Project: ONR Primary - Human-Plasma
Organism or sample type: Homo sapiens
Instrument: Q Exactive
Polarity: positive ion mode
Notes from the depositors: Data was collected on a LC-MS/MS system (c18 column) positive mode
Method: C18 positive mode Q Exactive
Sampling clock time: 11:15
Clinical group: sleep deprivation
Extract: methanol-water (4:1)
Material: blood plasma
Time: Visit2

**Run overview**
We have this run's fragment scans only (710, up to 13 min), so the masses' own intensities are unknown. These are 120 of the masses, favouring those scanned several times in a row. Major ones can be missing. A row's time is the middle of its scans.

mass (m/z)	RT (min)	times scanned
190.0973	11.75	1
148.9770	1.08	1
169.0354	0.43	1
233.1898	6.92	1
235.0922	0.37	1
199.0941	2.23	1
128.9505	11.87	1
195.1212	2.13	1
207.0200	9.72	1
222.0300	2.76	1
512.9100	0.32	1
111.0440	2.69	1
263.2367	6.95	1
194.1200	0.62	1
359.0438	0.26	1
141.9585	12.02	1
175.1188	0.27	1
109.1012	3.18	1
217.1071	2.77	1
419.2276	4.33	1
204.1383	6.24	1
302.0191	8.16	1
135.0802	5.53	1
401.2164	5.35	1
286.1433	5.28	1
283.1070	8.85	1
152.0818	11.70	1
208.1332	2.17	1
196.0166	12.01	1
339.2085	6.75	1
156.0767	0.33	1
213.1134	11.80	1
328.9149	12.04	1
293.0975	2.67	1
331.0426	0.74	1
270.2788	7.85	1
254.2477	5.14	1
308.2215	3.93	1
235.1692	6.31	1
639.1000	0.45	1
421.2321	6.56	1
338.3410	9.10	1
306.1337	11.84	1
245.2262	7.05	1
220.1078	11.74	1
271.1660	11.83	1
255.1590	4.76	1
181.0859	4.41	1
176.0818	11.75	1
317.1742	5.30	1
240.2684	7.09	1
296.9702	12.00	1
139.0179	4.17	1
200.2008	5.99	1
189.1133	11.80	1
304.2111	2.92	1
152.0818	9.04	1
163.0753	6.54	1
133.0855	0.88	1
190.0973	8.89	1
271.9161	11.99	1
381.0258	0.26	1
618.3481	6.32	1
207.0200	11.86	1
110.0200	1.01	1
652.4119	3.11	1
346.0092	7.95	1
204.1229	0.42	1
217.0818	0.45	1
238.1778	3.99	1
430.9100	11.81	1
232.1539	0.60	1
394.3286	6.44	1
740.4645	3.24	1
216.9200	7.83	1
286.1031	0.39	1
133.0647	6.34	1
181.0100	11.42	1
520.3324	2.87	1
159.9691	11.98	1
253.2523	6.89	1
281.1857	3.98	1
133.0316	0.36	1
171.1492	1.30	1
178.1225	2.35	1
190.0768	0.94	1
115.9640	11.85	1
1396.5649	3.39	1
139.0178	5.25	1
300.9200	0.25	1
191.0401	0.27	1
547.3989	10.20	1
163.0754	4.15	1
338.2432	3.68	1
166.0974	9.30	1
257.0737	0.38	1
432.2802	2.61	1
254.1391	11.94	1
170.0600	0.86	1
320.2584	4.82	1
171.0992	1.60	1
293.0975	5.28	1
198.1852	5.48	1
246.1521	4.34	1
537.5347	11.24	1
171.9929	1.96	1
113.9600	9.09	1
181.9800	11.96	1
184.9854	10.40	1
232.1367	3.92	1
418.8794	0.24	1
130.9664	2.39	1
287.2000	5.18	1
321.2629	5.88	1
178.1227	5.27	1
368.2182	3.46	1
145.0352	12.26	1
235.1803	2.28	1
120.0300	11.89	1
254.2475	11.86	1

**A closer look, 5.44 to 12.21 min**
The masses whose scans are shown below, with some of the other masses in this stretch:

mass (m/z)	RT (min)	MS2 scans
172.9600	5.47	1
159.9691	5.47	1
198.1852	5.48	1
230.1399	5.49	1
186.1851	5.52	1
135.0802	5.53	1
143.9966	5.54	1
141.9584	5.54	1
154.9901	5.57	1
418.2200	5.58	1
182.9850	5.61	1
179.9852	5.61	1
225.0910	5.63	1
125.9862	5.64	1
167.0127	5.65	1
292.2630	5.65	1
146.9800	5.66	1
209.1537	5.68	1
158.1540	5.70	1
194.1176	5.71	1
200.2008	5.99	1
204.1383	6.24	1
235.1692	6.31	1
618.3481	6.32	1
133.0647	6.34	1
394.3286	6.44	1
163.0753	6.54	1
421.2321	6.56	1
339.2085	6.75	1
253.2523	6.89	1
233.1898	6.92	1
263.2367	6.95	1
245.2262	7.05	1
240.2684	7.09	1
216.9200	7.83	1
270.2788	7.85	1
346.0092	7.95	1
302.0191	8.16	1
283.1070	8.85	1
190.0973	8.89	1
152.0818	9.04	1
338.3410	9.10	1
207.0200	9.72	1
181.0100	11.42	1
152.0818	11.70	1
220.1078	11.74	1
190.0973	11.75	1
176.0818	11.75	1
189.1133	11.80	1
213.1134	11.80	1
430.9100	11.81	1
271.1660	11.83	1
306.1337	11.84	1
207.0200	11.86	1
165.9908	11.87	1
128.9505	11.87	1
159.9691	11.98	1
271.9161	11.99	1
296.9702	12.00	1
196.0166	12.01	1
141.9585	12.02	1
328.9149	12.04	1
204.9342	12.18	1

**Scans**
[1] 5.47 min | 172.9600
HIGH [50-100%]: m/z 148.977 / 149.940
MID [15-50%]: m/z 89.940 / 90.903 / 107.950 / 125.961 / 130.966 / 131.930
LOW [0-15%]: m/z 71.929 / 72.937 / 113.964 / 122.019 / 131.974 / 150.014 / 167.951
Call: Likely inorganic or metal-containing ion.

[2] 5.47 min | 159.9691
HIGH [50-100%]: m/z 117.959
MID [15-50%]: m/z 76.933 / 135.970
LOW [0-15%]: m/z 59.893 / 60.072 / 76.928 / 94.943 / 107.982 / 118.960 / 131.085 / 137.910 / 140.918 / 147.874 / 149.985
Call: Likely inorganic or metal-containing ion.

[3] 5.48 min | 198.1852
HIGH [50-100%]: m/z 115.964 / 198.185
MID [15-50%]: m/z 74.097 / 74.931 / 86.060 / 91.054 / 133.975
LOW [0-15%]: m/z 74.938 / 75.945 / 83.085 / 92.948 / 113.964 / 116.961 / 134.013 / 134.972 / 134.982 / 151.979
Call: Ion formula C12H24NO+; adduct and structure open. This scan alone may not settle the call. Some main peaks are unassigned, so the spectrum may be mixed.

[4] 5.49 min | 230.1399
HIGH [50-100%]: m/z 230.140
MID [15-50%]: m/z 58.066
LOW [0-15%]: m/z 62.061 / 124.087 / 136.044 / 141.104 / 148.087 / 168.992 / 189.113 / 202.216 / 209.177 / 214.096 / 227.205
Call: C12H16N5+; most likely C12H15N5 as [M+H]+. No structure assigned. This scan alone may not settle the call.
Annotated peaks:
230.140 = C12H16N5+ (precursor)
189.113 = C10H13N4+ (C2H3N lost)
148.087 = C8H10N3+ (C4H6N2 lost)
124.087 = C6H10N3+
58.066 = C3H8N+

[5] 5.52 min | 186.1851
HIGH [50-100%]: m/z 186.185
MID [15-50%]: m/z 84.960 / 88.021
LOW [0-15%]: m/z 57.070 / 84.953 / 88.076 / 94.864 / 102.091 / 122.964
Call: Ion formula C11H24NO+; adduct and structure open.

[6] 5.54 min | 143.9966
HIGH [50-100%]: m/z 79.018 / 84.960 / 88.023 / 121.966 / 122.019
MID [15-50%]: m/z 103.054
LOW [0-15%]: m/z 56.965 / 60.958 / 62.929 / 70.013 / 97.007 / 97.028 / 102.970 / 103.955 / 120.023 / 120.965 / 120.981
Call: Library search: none. No formula scored well. Low-mass fragments fit 97.028 C5H5O2+, 79.018 C5H3O+.

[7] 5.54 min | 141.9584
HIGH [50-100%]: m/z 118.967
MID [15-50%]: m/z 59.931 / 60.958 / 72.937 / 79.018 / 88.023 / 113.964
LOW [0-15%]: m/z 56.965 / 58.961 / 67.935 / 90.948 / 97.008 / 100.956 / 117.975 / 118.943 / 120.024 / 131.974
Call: Likely inorganic or metal-containing ion.

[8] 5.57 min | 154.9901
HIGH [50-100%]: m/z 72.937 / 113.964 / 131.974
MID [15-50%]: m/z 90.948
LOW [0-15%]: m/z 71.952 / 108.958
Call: Likely inorganic or metal-containing ion.

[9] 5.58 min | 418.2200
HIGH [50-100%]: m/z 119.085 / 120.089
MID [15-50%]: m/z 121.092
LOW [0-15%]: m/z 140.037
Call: C23H32NO6+; most likely C23H28O6 as [M+NH4]+. No structure assigned. This scan alone may not settle the call.
Annotated peaks:
119.085 = C9H11+
Ranked candidates for C23H28O6 [M+NH4]+:
CC(=O)OCC(O)COc1ccc(C(C)(C)c2ccc(OCC3CO3)cc2)cc1 (33%)
CC(=O)OC(CO)COc1ccc(C(C)(C)c2ccc(OCC3CO3)cc2)cc1 (in silico) (3%)
something else (64%)

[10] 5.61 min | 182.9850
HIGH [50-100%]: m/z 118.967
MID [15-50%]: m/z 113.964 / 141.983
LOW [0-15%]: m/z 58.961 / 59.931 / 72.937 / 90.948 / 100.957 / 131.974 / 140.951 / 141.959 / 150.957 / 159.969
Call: Likely inorganic or metal-containing ion.

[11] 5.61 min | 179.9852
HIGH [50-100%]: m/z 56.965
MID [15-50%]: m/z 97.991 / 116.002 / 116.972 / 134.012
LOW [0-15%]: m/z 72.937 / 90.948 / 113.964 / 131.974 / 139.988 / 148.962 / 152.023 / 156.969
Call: Likely inorganic or metal-containing ion.

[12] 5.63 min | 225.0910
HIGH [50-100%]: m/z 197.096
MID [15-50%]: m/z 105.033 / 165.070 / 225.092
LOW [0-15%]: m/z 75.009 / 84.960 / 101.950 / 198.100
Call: Tentatively methyl 2-hydroxy-2,2-diphenylacetate, COC(=O)C(O)(c1ccccc1)c1ccccc1 (C15H14O3, [M+H-H2O]+).
Annotated peaks:
225.092 = C15H13O2+ (precursor)
197.096 = C14H13O+ (CO lost)
165.070 = C13H9+ (C2H4O2 lost)
105.033 = C7H5O+
Ranked candidates for C15H14O3 [M+H-H2O]+:
methyl 2-hydroxy-2,2-diphenylacetate, COC(=O)C(O)(c1ccccc1)c1ccccc1 (68%)
something else (32%)

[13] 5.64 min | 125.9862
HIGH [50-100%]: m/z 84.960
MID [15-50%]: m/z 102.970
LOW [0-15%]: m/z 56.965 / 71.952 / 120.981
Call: Likely calcium adduct ion: CaC3H4NO2+.

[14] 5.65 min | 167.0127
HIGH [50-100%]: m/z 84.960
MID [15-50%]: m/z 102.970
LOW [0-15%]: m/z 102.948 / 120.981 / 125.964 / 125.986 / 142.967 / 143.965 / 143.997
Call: Likely inorganic or metal-containing ion.

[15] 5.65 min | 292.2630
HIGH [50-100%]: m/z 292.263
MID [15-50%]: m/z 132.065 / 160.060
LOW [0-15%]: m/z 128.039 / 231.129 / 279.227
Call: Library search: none. No formula scored well.

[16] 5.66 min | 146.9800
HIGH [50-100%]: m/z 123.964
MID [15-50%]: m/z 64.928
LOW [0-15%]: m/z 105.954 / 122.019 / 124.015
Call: Likely inorganic or metal-containing ion. This scan alone may not settle the call.

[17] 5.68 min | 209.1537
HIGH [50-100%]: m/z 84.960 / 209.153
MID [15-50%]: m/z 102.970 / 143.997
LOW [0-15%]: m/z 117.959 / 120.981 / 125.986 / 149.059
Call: Ion formula probably C13H21O2+. This scan alone may not settle the call. Some main peaks are unassigned, so the spectrum may be mixed.

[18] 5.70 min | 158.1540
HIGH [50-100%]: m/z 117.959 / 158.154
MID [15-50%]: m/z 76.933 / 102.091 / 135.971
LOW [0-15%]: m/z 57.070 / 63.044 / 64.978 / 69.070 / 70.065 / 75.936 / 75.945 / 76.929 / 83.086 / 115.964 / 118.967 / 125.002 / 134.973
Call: C9H20NO+; most likely C9H19NO as [M+H]+. No structure assigned.

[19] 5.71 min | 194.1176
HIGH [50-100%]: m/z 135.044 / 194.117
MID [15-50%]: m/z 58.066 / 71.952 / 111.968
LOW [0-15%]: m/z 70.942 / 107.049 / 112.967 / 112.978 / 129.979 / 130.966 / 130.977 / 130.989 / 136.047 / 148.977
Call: C11H16NO2+; most likely C11H16NO2 as [M]+. No structure assigned.

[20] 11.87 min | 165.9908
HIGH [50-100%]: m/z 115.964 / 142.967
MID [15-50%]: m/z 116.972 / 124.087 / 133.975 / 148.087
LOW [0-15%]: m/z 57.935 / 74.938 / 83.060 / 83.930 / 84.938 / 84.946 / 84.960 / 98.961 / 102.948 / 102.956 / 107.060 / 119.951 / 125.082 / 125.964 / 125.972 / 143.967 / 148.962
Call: Likely inorganic or metal-containing ion.

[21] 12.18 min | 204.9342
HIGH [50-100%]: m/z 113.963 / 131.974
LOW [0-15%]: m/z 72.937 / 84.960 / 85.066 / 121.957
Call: Likely inorganic or metal-containing ion.

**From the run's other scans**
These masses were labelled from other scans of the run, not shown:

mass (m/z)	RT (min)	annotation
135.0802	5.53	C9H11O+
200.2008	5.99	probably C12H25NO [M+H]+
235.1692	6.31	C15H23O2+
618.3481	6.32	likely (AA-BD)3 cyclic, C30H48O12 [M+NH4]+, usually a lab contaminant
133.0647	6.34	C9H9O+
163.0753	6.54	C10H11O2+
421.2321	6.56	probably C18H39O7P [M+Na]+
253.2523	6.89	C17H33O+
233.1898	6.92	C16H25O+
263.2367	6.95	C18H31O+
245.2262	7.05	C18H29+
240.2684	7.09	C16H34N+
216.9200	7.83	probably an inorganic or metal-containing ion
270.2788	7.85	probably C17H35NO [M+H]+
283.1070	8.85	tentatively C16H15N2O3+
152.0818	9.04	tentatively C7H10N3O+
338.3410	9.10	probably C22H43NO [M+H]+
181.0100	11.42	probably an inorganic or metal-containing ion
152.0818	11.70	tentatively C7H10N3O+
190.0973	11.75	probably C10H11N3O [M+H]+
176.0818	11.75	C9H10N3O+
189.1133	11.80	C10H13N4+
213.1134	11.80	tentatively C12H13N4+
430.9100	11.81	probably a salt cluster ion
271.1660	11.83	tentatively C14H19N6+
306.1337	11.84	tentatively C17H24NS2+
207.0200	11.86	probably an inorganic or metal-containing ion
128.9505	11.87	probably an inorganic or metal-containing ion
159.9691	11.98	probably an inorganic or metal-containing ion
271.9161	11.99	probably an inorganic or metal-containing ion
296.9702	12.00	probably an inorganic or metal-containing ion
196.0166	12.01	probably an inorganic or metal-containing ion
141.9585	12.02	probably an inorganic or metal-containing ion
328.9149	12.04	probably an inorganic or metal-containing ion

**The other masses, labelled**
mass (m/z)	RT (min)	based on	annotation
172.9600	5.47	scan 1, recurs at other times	probably an inorganic or metal-containing ion (perhaps background, or a peak's tail)
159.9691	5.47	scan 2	probably an inorganic or metal-containing ion
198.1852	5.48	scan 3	probably C12H24NO+ (the spectrum may be mixed)
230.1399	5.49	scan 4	probably C12H15N5 [M+H]+
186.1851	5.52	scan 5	probably C11H24NO+
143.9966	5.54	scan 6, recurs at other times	no label (perhaps background, or a peak's tail)
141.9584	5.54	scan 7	probably an inorganic or metal-containing ion
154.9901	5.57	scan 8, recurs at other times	probably an inorganic or metal-containing ion (perhaps background, or a peak's tail)
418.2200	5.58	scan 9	probably C23H28O6 [M+NH4]+
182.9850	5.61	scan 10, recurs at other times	probably an inorganic or metal-containing ion (perhaps background, or a peak's tail)
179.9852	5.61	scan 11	probably an inorganic or metal-containing ion
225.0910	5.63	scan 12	tentatively methyl 2-hydroxy-2,2-diphenylacetate, C15H14O3 [M+H-H2O]+
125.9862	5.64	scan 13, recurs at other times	probably a calcium adduct ion (perhaps background, or a peak's tail)
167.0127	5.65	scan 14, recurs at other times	probably an inorganic or metal-containing ion (perhaps background, or a peak's tail)
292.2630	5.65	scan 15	no label
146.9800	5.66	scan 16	probably an inorganic or metal-containing ion
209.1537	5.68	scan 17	tentatively C13H21O2+ (the spectrum may be mixed)
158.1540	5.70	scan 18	probably C9H19NO [M+H]+
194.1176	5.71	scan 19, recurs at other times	probably C11H16NO2 [M]+ (perhaps background, or a peak's tail)
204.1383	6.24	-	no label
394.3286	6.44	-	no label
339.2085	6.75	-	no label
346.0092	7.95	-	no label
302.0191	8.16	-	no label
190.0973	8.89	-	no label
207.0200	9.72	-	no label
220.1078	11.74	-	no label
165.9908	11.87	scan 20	probably an inorganic or metal-containing ion
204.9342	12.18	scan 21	probably an inorganic or metal-containing ion